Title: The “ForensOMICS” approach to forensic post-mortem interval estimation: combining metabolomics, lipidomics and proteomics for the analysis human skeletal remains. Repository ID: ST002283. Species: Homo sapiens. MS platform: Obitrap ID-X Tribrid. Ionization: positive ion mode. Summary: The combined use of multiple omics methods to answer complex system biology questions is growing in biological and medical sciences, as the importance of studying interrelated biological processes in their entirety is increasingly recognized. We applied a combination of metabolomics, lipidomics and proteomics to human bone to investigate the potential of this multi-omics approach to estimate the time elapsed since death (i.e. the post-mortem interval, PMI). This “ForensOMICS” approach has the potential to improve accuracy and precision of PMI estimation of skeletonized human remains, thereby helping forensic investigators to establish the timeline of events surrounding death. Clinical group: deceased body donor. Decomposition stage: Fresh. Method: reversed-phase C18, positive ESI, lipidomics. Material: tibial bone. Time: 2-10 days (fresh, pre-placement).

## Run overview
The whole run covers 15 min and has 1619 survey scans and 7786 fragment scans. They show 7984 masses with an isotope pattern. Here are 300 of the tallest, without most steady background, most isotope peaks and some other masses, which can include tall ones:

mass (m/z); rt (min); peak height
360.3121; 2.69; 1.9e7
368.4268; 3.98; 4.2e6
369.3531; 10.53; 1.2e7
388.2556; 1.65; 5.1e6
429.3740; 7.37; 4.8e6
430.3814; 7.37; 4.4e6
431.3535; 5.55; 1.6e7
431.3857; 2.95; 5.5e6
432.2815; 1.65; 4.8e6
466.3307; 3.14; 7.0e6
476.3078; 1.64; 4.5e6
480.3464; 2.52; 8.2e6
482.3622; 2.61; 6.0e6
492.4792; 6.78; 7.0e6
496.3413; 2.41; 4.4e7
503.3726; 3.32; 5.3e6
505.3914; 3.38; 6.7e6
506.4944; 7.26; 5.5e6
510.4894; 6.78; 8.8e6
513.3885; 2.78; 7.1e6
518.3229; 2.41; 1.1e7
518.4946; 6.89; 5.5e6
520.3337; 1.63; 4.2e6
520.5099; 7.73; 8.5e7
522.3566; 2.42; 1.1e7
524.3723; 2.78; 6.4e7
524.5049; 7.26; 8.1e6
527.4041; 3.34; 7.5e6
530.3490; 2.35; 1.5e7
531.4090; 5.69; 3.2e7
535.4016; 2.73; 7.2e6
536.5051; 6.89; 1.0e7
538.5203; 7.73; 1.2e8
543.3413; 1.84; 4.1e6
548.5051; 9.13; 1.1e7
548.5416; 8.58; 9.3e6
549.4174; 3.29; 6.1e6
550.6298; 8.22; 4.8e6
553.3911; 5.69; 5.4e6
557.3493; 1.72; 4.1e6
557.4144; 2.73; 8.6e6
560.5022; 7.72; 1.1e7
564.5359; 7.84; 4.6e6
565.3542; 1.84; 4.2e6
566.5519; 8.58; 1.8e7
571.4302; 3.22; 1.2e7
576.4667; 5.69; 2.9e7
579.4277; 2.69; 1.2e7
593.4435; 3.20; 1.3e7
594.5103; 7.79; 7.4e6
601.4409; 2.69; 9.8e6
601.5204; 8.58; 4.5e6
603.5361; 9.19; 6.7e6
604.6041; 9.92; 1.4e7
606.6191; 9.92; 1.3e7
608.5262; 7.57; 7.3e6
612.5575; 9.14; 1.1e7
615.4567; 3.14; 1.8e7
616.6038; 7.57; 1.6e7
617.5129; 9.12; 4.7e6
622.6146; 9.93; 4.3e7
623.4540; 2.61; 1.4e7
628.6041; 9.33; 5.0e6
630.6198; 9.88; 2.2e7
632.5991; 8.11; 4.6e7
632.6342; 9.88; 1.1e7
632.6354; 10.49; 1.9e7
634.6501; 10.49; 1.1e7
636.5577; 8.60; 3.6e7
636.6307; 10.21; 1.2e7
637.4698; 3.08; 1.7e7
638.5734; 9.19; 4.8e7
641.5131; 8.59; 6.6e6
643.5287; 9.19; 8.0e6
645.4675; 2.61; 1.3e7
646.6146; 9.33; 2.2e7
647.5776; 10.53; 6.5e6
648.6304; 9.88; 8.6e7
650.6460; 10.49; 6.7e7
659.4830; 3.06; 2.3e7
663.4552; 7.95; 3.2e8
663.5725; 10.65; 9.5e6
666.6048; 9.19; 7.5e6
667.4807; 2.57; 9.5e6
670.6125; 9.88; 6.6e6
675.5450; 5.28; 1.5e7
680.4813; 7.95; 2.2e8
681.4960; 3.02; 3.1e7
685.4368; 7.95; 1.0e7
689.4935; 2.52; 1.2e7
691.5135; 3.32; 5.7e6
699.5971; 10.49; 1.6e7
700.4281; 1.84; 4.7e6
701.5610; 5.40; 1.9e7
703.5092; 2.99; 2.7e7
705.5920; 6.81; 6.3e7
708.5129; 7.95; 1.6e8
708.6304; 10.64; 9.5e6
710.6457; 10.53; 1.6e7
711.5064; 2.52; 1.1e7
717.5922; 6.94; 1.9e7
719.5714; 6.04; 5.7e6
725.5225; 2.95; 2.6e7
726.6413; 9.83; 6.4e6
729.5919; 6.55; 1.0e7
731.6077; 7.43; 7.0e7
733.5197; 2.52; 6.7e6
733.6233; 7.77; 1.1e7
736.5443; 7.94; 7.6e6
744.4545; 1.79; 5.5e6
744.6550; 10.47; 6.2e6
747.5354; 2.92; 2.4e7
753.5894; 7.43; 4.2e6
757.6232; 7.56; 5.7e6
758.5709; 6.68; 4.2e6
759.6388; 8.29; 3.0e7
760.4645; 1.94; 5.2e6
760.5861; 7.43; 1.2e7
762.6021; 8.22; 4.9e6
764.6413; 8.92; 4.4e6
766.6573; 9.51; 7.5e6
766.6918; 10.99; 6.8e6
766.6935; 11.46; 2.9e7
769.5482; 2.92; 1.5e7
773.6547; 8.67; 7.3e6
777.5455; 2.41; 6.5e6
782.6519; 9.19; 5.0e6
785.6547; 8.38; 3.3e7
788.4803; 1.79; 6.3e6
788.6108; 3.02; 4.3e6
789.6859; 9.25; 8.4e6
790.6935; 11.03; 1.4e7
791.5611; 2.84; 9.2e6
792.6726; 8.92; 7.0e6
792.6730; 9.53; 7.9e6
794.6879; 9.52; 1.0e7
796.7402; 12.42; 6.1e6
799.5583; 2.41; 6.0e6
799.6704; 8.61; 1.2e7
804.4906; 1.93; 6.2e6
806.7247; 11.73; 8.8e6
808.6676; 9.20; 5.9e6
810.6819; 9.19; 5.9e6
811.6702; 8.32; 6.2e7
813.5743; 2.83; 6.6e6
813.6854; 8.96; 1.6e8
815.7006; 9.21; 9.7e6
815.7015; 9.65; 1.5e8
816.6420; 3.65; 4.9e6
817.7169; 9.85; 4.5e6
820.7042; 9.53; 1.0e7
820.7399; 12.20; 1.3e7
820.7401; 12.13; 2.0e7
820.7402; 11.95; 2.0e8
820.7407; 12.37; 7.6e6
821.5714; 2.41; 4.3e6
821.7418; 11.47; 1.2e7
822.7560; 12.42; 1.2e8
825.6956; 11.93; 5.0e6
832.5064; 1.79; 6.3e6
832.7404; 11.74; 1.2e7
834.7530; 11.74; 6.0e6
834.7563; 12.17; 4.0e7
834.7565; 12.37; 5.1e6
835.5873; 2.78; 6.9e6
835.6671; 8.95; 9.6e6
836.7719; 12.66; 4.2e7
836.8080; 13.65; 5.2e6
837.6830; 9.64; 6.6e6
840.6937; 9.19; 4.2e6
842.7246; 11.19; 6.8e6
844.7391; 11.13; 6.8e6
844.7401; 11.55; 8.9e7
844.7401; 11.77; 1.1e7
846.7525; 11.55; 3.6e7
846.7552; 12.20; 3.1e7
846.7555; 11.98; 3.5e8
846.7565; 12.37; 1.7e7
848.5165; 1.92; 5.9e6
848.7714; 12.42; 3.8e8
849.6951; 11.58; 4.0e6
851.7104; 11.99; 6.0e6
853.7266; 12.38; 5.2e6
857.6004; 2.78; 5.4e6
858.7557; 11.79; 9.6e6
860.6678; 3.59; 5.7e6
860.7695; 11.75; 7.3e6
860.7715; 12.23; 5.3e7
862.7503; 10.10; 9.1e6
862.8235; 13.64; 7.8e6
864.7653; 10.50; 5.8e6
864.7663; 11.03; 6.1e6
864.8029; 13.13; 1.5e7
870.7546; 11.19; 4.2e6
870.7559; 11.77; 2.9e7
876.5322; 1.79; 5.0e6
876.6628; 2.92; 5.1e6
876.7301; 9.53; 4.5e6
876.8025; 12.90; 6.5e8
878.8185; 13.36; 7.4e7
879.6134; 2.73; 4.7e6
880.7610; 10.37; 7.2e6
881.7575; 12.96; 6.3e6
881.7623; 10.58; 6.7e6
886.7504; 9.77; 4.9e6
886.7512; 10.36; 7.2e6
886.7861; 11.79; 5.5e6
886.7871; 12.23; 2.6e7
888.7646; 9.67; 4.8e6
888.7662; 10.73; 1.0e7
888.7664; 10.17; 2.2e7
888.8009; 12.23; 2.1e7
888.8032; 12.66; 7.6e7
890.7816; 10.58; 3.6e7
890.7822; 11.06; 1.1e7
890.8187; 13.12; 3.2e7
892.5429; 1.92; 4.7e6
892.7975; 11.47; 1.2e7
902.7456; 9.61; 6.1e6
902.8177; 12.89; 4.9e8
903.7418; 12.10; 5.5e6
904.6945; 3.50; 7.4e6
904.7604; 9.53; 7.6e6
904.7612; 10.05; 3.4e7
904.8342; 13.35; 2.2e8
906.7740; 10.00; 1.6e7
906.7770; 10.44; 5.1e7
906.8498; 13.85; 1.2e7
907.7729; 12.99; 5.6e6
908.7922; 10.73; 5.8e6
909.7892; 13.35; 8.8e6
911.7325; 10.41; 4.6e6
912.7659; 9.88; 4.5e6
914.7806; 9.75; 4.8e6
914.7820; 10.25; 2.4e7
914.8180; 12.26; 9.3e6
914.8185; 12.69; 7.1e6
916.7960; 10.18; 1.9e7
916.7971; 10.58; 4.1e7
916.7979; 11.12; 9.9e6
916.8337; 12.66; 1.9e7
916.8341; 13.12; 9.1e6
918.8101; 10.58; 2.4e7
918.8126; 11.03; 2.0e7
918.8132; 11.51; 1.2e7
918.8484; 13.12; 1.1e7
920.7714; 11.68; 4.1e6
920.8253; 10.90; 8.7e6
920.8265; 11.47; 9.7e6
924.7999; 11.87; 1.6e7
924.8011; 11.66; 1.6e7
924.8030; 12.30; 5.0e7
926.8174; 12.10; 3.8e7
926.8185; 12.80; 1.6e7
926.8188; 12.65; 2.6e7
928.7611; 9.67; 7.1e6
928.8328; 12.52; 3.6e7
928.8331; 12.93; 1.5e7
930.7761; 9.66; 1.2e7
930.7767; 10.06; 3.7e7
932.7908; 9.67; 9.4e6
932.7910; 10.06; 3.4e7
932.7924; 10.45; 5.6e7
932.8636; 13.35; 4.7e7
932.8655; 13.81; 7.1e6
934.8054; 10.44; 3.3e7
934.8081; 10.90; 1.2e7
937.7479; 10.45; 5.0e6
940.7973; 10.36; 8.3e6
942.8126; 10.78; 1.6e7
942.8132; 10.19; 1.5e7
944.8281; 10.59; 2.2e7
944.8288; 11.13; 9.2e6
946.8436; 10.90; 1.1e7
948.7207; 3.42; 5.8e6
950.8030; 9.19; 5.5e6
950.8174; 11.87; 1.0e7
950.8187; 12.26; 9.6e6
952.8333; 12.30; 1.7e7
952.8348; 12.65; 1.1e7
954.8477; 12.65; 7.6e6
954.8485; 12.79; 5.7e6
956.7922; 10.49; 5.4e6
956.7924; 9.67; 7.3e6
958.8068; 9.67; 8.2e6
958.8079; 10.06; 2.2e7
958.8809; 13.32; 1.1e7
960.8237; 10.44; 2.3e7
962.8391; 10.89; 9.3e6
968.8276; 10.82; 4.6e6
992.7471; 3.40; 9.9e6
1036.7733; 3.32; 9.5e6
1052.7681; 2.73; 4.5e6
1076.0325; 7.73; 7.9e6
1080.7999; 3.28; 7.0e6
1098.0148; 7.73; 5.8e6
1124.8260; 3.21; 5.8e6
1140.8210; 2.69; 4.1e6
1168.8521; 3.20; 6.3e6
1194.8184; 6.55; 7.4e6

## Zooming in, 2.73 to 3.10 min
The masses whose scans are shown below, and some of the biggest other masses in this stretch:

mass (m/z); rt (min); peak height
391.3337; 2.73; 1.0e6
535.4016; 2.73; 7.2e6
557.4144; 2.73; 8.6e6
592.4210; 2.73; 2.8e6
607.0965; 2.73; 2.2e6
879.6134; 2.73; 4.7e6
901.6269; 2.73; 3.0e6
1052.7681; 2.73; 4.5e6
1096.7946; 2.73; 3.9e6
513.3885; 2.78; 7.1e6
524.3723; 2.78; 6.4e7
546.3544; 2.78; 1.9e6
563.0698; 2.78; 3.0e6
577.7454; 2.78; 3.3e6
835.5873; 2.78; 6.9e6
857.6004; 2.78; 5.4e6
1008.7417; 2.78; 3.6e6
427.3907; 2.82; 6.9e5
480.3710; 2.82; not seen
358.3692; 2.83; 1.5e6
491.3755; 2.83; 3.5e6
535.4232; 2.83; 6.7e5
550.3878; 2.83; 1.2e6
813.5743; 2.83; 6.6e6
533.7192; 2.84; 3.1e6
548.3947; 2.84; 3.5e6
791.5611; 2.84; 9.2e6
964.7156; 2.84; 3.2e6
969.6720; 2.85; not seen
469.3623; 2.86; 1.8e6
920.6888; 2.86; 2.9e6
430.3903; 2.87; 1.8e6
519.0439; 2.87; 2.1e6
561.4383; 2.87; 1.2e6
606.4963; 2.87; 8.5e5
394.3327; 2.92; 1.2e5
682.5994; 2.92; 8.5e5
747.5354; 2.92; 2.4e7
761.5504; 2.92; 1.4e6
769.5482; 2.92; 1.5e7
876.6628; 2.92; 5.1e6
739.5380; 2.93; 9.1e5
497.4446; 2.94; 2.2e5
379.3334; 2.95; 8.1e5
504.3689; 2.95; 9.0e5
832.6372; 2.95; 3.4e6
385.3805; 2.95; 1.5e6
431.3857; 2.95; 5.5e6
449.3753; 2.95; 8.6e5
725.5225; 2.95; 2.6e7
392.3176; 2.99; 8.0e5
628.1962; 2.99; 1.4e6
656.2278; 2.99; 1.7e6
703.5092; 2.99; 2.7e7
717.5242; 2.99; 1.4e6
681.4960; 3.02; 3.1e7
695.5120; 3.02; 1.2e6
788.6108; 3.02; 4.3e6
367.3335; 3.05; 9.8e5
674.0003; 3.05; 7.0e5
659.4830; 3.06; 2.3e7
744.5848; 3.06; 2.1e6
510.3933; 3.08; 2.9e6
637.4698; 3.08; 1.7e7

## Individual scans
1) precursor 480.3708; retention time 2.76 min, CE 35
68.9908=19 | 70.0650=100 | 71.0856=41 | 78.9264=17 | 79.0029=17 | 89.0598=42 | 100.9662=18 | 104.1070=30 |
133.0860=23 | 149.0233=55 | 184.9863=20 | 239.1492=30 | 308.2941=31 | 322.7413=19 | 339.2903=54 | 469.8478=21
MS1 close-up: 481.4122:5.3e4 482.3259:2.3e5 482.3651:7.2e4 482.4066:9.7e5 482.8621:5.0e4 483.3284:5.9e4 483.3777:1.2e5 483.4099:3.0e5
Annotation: Best ion formula, uncertain: C28H50NO5+. A better scan would help confirm this. (p = 0.66).
Fragment ions:
- 71.0856 = C5H11+
- 149.0233 = C8H5O3+
- 308.2941 = C20H38NO+
- 339.2903 = C21H39O3+

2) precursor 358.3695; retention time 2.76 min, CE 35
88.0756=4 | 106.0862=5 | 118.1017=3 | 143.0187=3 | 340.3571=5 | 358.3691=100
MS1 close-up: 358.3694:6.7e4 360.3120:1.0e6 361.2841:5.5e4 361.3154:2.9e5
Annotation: Best ion formula, uncertain: C22H48NO2+. (p = 0.81).
Fragment ions:
- 88.0756 = C4H10NO+
- 106.0862 = C4H12NO2+
- 340.3571 = C22H46NO+ loss of H2O
- 358.3691 = precursor

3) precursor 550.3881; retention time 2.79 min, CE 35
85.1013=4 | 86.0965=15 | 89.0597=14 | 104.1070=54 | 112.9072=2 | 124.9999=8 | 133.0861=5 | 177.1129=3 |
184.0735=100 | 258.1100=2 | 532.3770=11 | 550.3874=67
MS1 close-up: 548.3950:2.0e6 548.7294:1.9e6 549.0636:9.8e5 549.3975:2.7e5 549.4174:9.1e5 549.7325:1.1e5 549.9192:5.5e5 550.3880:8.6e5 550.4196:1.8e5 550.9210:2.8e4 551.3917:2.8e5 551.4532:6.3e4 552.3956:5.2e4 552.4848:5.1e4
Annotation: lysophosphatidylcholine; LPC 20:1; C28H56NO7P; [M+H]+. The chain is known only by its carbons and double bonds.
Fragment ions:
- 86.0965 = C5H12N+
- 104.1070 = C5H14NO+
- 124.9999 = C2H6O4P+
- 184.0735 = C5H15NO4P+
- 532.3770 = C28H55NO6P+ loss of H2O
- 550.3874 = precursor

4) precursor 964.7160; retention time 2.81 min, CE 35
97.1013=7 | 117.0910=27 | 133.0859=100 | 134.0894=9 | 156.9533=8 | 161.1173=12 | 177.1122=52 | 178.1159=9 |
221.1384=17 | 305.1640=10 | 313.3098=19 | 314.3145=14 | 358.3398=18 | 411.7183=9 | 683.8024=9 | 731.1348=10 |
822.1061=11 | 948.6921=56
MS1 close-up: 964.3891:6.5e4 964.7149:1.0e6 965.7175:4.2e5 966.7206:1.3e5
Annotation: Likely formula C48H98O17 ([M+NH4]+, ion C48H102NO17+). (p = 0.92). Likely class: Organooxygen compounds.
Fragment ions:
- 97.1013 = C7H13+
- 117.0910 = C6H13O2+
- 161.1173 = C8H17O3+
- 177.1122 = C8H17O4+
- 221.1384 = C10H21O5+
- 313.3098 = C20H41O2+
Chance of each structure for C48H98O17 [M+NH4]+:
- 0.49 CCCCCCCCCCCCCCCCOCCOCCOCCOCCOCCOCCOCCOCCOCCOCCOCCOCCOCCOCCOCCOCCO
- 0.51 something else

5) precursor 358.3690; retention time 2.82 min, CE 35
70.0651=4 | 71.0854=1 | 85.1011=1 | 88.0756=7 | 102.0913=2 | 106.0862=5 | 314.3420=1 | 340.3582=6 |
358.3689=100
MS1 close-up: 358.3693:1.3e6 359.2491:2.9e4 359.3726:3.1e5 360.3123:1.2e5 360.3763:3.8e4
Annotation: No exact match. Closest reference: Lauryldiethanolamine, CCCCCCCCCCCCN(CCO)CCO ([M+H]+ 274.2741), shifted by +84.0939 (+C6H12). Ion C22H48NO2+, neutral C22H47NO2. The link is tentative.
Fragment ions:
- 70.0651 = C4H8N+
- 71.0854 = C5H11+
- 85.1011 = C6H13+
- 88.0756 = C4H10NO+
- 102.0913 = C5H12NO+
- 106.0862 = C4H12NO2+
- 314.3420 = C20H44NO+ loss of C2H4O
- 340.3582 = C22H46NO+ loss of H2O
- 358.3689 = precursor

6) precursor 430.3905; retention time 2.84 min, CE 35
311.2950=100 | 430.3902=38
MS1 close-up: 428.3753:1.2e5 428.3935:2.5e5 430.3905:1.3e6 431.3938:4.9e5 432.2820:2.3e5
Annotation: Ion formula C25H52NO4+; adduct and structure open. (p = 0.93). Likely class: Fatty Acyls.
Fragment ions:
- 311.2950 = C20H39O2+
- 430.3902 = precursor
Chance of each structure for C25H52NO4 [M]+:
- 0.36 bis(2-hydroxyethyl)-methyl-(2-octadecanoyloxyethyl)azanium, CCCCCCCCCCCCCCCCCC(=O)OCC[N+](C)(CCO)CCO
- 0.64 something else

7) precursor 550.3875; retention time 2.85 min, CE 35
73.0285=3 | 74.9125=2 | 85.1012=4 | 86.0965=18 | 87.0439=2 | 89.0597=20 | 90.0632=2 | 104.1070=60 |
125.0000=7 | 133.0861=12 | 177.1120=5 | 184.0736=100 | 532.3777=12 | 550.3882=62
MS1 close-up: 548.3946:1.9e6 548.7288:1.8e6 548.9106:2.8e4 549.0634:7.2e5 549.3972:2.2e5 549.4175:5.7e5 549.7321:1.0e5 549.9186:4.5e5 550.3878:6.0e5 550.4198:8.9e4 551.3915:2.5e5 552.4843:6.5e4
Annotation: Fragments are those of a lysophosphatidylcholine. Mass fits LPC 20:1, C28H56NO7P, as [M+H]+.
Fragment ions:
- 86.0965 = C5H12N+
- 104.1070 = C5H14NO+
- 125.0000 = C2H6O4P+
- 184.0736 = C5H15NO4P+
- 532.3777 = C28H55NO6P+ loss of H2O
- 550.3882 = precursor

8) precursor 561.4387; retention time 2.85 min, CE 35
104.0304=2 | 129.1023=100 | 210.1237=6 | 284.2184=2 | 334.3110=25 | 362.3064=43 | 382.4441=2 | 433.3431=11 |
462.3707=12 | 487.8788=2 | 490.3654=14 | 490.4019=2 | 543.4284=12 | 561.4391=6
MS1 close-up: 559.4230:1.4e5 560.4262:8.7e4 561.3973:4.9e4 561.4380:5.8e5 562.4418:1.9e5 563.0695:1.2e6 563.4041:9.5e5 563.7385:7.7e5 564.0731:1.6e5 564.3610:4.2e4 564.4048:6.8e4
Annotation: Best ion formula, uncertain: C32H57N4O4+. (p = 0.73).
Fragment ions:
- 129.1023 = C6H13N2O+
- 210.1237 = C10H16N3O2+
- 334.3110 = C22H40NO+
- 362.3064 = C23H40NO2+
- 433.3431 = C26H45N2O3+
- 490.3654 = C28H48N3O4+ loss of C4H9N
- 543.4284 = C32H55N4O3+ loss of H2O
- 561.4391 = precursor

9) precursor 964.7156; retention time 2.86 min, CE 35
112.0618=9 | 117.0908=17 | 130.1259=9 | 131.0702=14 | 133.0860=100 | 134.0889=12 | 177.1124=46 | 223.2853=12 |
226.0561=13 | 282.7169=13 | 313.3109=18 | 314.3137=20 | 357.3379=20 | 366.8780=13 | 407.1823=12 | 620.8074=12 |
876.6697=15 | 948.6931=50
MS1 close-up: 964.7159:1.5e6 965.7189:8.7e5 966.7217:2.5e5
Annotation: Likely formula C48H98O17 ([M+NH4]+, ion C48H102NO17+). (p = 0.92). Likely class: Organooxygen compounds.
Fragment ions:
- 117.0908 = C6H13O2+
- 131.0702 = C6H11O3+
- 177.1124 = C8H17O4+
- 226.0561 = C6H12NO8+
- 313.3109 = C20H41O2+
- 357.3379 = C22H45O3+
Chance of each structure for C48H98O17 [M+NH4]+:
- 0.49 CCCCCCCCCCCCCCCCOCCOCCOCCOCCOCCOCCOCCOCCOCCOCCOCCOCCOCCOCCOCCOCCO
- 0.51 something else

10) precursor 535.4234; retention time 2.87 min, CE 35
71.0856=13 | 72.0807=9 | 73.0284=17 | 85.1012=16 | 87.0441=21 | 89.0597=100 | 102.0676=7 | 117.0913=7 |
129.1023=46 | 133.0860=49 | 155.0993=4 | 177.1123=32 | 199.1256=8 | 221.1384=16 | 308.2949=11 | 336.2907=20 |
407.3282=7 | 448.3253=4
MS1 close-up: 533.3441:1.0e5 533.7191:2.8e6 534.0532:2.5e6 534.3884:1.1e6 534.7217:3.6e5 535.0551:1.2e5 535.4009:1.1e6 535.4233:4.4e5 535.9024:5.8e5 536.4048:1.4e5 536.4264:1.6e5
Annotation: Low-mass fragments fit 129.1023 C6H13N2O+, 117.0913 C6H13O2+, 89.0597 C4H9O2+, 87.0441 C4H7O2+, 85.1012 C6H13+, 73.0284 C3H5O2+, 72.0807 C4H10N+, 71.0856 C5H11+. Commonly read as 89.0597 (polyethylene glycol unit), though other structures fit. The spectrum may be mixed.

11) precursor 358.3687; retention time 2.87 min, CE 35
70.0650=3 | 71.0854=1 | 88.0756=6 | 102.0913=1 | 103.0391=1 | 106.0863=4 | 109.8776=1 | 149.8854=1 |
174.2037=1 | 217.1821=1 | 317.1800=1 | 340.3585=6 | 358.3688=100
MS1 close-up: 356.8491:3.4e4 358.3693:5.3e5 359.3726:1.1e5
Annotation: Ion formula C22H48NO2+; adduct and structure open. (p = 1.00).
Fragment ions:
- 71.0854 = C5H11+
- 340.3585 = C22H46NO+ loss of H2O
- 358.3688 = precursor

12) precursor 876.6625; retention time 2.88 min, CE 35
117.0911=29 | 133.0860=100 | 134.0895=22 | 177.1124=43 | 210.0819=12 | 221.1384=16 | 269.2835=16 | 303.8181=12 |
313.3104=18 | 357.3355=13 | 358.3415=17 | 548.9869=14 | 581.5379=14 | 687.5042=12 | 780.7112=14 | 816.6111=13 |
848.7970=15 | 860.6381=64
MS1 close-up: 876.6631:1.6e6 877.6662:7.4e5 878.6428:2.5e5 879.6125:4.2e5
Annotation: Ion formula C44H94NO15+; adduct and structure open. A better scan would help confirm this.

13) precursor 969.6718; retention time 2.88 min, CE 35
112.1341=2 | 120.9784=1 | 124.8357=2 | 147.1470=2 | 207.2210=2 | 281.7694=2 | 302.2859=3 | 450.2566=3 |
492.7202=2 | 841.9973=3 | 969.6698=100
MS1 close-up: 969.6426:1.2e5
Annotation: Ion formula C48H98NaO17+; adduct and structure open. This ion alone may not settle the call.

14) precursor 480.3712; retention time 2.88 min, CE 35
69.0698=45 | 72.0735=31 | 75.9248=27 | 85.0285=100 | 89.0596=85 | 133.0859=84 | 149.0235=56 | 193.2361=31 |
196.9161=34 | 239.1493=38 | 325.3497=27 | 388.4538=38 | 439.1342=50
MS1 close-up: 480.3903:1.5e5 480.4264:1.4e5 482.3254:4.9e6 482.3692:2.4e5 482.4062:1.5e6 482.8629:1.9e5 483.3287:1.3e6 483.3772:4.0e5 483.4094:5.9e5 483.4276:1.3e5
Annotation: Best ion formula, uncertain: C28H50NO5+. A better scan would help confirm this. (p = 0.73).
Fragment ions:
- 69.0698 = C5H9+
- 85.0285 = C4H5O2+
- 149.0235 = C8H5O3+

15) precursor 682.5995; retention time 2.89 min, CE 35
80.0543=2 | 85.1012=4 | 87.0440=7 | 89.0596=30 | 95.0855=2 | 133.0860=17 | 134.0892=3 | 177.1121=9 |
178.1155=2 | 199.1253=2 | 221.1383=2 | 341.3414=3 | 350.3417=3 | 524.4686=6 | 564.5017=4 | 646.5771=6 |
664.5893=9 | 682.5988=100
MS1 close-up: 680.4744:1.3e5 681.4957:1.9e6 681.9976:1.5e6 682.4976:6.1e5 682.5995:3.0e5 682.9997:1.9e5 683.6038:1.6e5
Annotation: Best ion formula, uncertain: C41H80NO6+. (p = 0.61) The spectrum may be mixed.
Fragment ions:
- 85.1012 = C6H13+
- 87.0440 = C4H7O2+
- 95.0855 = C7H11+
- 341.3414 = C22H45O2+
- 350.3417 = C23H44NO+
- 524.4686 = C32H62NO4+
- 646.5771 = C41H76NO4+ loss of 2 H2O
- 664.5893 = C41H78NO5+ loss of H2O
- 682.5988 = precursor

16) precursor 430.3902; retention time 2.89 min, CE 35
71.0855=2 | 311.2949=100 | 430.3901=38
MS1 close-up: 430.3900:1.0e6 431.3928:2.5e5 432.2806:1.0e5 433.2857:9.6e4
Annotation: Ion formula C25H52NO4+; adduct and structure open. (p = 0.93). Likely class: Fatty Acyls.
Fragment ions:
- 311.2949 = C20H39O2+
- 430.3901 = precursor
Chance of each structure for C25H52NO4 [M]+:
- 0.36 bis(2-hydroxyethyl)-methyl-(2-octadecanoyloxyethyl)azanium, CCCCCCCCCCCCCCCCCC(=O)OCC[N+](C)(CCO)CCO
- 0.64 something else

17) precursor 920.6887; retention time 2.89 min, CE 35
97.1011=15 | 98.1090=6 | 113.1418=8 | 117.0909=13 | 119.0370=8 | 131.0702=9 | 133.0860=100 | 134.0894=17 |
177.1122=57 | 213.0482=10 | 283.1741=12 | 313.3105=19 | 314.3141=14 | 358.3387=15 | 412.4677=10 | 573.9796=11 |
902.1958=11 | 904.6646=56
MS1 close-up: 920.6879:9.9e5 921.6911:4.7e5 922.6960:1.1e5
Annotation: Tentatively CCCCCCCCCCCCCCCCOCCOCCOCCOCCOCCOCCOCCOCCOCCOCCOCCOCCOCCOCCOCCO or a related isomer (C46H94O16, [M+NH4]+). (p = 0.52).
Fragment ions:
- 97.1011 = C7H13+
- 117.0909 = C6H13O2+
- 131.0702 = C6H11O3+
- 177.1122 = C8H17O4+
- 313.3105 = C20H41O2+

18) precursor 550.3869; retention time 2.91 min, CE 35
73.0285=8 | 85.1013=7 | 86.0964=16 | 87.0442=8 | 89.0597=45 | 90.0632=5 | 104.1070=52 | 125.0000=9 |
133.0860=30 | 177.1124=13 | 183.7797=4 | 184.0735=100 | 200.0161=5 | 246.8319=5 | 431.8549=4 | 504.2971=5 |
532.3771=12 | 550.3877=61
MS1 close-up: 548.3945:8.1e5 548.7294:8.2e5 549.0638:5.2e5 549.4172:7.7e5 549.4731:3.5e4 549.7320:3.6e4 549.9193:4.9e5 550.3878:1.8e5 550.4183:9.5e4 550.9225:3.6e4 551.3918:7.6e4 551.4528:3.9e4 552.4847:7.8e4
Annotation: Probably LPC 20:1, C28H56NO7P, as [M+H]+. (p = 0.90) The spectrum may be mixed.
Fragment ions:
- 73.0285 = C3H5O2+
- 85.1013 = C6H13+
- 86.0964 = C5H12N+
- 87.0442 = C4H7O2+
- 104.1070 = C5H14NO+
- 125.0000 = C2H6O4P+
- 184.0735 = C5H15NO4P+
- 532.3771 = C28H55NO6P+ loss of H2O
- 550.3877 = precursor

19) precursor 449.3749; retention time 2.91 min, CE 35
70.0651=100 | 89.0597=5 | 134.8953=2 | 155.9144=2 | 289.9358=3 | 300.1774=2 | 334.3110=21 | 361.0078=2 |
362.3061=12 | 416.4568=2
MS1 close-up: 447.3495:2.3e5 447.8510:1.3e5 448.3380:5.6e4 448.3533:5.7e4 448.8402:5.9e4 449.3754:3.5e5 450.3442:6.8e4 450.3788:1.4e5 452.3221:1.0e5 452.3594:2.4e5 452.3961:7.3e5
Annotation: Formula candidates: C27H49N2O3+ 0.88. If right, neutral C27H48N2O3, [M+H]+. Under C27H49N2O3+: fragment formulas: 362.3061 C23H40NO2+, 334.3110 C22H40NO+, 70.0651 C4H8N+.

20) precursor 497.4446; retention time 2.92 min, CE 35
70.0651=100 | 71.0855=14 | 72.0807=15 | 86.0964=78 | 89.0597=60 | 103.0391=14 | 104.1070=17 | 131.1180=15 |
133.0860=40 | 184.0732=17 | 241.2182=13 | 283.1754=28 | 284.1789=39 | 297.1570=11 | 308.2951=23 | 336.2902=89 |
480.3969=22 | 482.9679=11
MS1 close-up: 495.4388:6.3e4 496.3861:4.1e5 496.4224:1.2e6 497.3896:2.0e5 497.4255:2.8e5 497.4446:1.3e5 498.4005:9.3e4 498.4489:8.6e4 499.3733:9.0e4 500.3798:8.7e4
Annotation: Low-mass fragments fit 131.1180 C6H15N2O+, 104.1070 C5H14NO+, 103.0391 C4H7O3+, 89.0597 C4H9O2+, 86.0964 C5H12N+, 72.0807 C4H10N+, 71.0855 C5H11+, 70.0651 C4H8N+. Commonly read as 104.1070 (choline), 89.0597 (polyethylene glycol unit), 70.0651 (proline immonium), though other structures fit. The spectrum may be mixed.

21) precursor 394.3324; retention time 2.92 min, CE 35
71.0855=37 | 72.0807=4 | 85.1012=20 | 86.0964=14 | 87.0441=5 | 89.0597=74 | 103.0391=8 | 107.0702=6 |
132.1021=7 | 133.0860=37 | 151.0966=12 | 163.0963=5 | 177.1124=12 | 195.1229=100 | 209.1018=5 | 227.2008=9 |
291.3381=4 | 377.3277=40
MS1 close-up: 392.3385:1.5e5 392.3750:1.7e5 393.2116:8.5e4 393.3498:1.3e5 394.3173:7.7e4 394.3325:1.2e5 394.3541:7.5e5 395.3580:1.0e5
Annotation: Best ion formula, uncertain: C24H44NO3+. This spectrum alone may not be enough to confirm it. (p = 0.53) The spectrum may be mixed.
Fragment ions:
- 71.0855 = C5H11+
- 72.0807 = C4H10N+
- 85.1012 = C6H13+
- 86.0964 = C5H12N+
- 87.0441 = C4H7O2+
- 103.0391 = C4H7O3+
- 107.0702 = C4H11O3+
- 132.1021 = C6H14NO2+
- 227.2008 = C14H27O2+
- 377.3277 = C24H43NO2+•

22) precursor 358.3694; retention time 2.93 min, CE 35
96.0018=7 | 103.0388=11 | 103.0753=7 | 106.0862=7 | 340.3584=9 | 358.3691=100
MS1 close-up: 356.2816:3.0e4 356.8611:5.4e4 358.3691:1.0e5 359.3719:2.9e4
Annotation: Best ion formula, uncertain: C22H48NO2+. (p = 0.51).
Fragment ions:
- 103.0753 = C5H11O2+
- 106.0862 = C4H12NO2+
- 340.3584 = C22H46NO+ loss of H2O
- 358.3691 = precursor
Chance of each structure for C22H44O2 [M+NH4]+:
- 0.11 behenic-acid, CCCCCCCCCCCCCCCCCCCCCC(=O)O
- 0.89 something else

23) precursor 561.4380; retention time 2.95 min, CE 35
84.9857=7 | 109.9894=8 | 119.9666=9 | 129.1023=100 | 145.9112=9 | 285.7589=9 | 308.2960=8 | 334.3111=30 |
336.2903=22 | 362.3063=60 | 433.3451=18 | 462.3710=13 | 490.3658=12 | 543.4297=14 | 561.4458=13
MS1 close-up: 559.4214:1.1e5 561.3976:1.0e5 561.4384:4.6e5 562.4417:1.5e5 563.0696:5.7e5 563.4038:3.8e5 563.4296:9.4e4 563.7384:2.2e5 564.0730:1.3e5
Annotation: Best ion formula, uncertain: C32H57N4O4+. (p = 0.73).
Fragment ions:
- 129.1023 = C6H13N2O+
- 308.2960 = C20H38NO+
- 334.3111 = C22H40NO+
- 336.2903 = C21H38NO2+
- 362.3063 = C23H40NO2+
- 490.3658 = C28H48N3O4+ loss of C4H9N

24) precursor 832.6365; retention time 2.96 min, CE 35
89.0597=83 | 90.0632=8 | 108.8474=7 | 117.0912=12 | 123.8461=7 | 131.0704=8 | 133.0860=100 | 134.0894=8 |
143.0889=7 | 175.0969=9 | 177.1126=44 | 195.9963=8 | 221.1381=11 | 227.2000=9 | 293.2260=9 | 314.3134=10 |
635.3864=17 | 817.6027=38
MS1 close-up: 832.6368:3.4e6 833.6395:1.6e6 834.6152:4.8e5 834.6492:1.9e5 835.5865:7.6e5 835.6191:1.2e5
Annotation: Likely formula C42H86O14 ([M+NH4]+, ion C42H90NO14+). (p = 0.89). Likely class: Organooxygen compounds.
Fragment ions:
- 89.0597 = C4H9O2+
- 117.0912 = C6H13O2+
- 131.0704 = C6H11O3+
- 175.0969 = C8H15O4+
- 177.1126 = C8H17O4+
- 221.1381 = C10H21O5+
- 227.2000 = C14H27O2+
- 293.2260 = C22H29+

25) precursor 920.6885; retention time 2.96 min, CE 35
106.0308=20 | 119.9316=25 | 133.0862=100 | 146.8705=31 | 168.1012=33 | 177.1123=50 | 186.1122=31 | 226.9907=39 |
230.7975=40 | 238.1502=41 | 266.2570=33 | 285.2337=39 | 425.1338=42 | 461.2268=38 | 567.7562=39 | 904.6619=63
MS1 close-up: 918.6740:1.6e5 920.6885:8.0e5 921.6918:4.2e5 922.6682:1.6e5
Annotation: Best ion formula, uncertain: C46H98NO16+. A better scan would help confirm this.

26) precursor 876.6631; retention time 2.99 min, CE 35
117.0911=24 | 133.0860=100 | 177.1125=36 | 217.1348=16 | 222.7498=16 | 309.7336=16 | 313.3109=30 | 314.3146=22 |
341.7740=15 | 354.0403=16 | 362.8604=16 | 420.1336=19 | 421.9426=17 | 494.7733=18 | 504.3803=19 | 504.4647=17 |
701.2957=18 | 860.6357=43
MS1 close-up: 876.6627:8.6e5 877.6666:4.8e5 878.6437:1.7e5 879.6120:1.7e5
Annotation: Ion formula C44H94NO15+; adduct and structure open. A better scan would help confirm this.

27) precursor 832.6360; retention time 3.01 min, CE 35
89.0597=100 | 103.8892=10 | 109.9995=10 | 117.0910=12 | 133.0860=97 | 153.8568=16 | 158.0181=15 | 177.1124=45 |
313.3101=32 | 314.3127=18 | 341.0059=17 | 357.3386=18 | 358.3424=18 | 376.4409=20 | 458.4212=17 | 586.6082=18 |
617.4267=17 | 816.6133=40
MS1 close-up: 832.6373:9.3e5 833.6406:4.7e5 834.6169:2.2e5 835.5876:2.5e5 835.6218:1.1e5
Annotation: Tentatively CCCCCCCCCCCCCCCCOCCOCCOCCOCCOCCOCCOCCOCCOCCOCCOCCOCCOCCO or a related isomer (C42H86O14, [M+NH4]+). (p = 0.52).
Fragment ions:
- 89.0597 = C4H9O2+
- 117.0910 = C6H13O2+
- 177.1124 = C8H17O4+
- 313.3101 = C20H41O2+
- 357.3386 = C25H43N+•

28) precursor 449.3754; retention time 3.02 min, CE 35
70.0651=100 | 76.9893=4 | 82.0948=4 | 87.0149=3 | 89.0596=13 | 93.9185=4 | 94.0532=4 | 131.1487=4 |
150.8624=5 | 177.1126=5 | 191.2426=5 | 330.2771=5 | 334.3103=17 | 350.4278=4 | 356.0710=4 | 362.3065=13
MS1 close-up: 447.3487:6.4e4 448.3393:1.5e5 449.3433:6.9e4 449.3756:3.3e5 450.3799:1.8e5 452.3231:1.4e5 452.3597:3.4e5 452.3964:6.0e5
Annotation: Low-mass fragments fit 89.0596 C4H9O2+, 70.0651 C4H8N+. Commonly read as 70.0651 (proline immonium), though other structures fit. Formula candidates: C27H49N2O3+ 0.25.

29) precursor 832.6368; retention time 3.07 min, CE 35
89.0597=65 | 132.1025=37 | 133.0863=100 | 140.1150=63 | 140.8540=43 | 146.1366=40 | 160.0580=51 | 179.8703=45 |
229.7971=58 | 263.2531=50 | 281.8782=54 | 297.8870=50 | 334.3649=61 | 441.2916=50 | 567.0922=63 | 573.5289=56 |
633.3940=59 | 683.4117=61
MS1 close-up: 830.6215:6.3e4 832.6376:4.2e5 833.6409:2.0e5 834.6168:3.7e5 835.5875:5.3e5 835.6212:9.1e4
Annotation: Best ion formula, uncertain: C42H90NO14+. A better scan would help confirm this. Much of the strong signal is not assigned to this ion.

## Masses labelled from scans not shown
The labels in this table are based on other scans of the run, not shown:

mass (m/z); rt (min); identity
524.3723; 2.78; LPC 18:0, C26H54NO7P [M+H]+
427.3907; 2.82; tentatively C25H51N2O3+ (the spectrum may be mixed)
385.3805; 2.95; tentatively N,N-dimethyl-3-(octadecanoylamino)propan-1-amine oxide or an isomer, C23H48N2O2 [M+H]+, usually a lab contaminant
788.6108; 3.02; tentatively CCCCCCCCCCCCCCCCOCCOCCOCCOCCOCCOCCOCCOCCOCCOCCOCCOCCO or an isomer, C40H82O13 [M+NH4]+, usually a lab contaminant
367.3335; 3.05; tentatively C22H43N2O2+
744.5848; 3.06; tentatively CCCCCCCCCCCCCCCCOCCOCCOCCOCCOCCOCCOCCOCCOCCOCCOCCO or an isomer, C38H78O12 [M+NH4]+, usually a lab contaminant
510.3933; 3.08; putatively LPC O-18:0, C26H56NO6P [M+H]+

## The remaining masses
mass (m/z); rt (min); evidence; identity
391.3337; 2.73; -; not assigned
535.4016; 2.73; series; probably an ethoxylated polymer, one of a series 44.026 Da apart in neutral mass
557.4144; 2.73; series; probably an ethoxylated polymer, one of a series 44.026 Da apart in neutral mass
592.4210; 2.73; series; probably an ethoxylated polymer, one of a series 44.026 Da apart in neutral mass
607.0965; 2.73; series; probably an ethoxylated polymer, one of a series 44.026 Da apart in neutral mass
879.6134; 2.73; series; probably an ethoxylated polymer, one of a series 44.026 Da apart in neutral mass
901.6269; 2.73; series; probably an ethoxylated polymer, one of a series 44.026 Da apart in neutral mass
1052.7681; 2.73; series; probably an ethoxylated polymer, one of a series 44.026 Da apart in neutral mass
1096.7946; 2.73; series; probably an ethoxylated polymer, one of a series 44.026 Da apart in neutral mass
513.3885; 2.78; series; probably an ethoxylated polymer, one of a series 44.026 Da apart in neutral mass
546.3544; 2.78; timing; probably [M+Na]+ of the molecule that gives 524.3723 (LPC 18:0)
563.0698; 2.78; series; probably an ethoxylated polymer, one of a series 44.026 Da apart in neutral mass
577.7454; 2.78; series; probably an ethoxylated polymer, one of a series 44.026 Da apart in neutral mass
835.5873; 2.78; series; probably an ethoxylated polymer, one of a series 44.026 Da apart in neutral mass
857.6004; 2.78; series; probably an ethoxylated polymer, one of a series 44.026 Da apart in neutral mass
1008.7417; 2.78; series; probably an ethoxylated polymer, one of a series 44.026 Da apart in neutral mass
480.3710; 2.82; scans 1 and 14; tentatively C28H50NO5+ (not in the survey scan, so doubtful)
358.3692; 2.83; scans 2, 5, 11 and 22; probably C22H47NO2 [M+H]+
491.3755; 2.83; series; probably an ethoxylated polymer, one of a series 44.026 Da apart in neutral mass
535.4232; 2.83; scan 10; not assigned
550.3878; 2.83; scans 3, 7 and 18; LPC 20:1, C28H56NO7P [M+H]+
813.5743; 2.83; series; probably an ethoxylated polymer, one of a series 44.026 Da apart in neutral mass
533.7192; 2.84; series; probably an ethoxylated polymer, one of a series 44.026 Da apart in neutral mass
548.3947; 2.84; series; probably an ethoxylated polymer, one of a series 44.026 Da apart in neutral mass
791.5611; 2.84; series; probably an ethoxylated polymer, one of a series 44.026 Da apart in neutral mass
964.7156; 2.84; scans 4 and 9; probably C48H98O17 [M+NH4]+, in a PEG-type series, so probably a contaminant
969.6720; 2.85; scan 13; probably C48H98NaO17+ (not in the survey scan, so doubtful)
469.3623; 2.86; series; probably an ethoxylated polymer, one of a series 44.026 Da apart in neutral mass
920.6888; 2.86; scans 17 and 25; tentatively CCCCCCCCCCCCCCCCOCCOCCOCCOCCOCCOCCOCCOCCOCCOCCOCCOCCOCCOCCOCCO or an isomer, C46H94O16 [M+NH4]+, usually a lab contaminant
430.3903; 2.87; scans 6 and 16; C25H52NO4+
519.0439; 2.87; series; probably an ethoxylated polymer, one of a series 44.026 Da apart in neutral mass
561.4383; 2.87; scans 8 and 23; tentatively C32H57N4O4+
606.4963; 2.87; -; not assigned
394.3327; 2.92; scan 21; tentatively C24H44NO3+ (the spectrum may be mixed)
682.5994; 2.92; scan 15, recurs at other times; tentatively C41H80NO6+ (the spectrum may be mixed) (perhaps background, or a peak's tail)
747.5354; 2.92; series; probably an ethoxylated polymer, one of a series 44.026 Da apart in neutral mass
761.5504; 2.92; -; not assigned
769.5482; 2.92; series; probably an ethoxylated polymer, one of a series 44.026 Da apart in neutral mass
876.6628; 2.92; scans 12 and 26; probably C44H94NO15+, in a PEG-type series, so probably a contaminant
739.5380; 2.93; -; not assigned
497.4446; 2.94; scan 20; not assigned
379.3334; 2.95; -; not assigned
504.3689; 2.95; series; probably an ethoxylated polymer, one of a series 44.026 Da apart in neutral mass
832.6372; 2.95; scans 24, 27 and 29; tentatively CCCCCCCCCCCCCCCCOCCOCCOCCOCCOCCOCCOCCOCCOCCOCCOCCOCCOCCO or an isomer, C42H86O14 [M+NH4]+, usually a lab contaminant
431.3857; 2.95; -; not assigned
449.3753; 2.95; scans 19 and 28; not assigned
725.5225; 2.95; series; probably an ethoxylated polymer, one of a series 44.026 Da apart in neutral mass
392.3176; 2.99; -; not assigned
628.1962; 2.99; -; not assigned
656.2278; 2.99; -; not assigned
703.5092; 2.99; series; probably an ethoxylated polymer, one of a series 44.026 Da apart in neutral mass
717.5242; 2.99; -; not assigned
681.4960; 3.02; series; probably an ethoxylated polymer, one of a series 44.026 Da apart in neutral mass
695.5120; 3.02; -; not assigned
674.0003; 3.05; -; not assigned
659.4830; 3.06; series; probably an ethoxylated polymer, one of a series 44.026 Da apart in neutral mass
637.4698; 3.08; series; probably an ethoxylated polymer, one of a series 44.026 Da apart in neutral mass

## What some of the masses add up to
- At 2.78 min, 2 masses probably come from one molecule, LPC 18:0 (C26H54NO7P): 524.3723 [M+H]+ and 546.3544 [M+Na]+.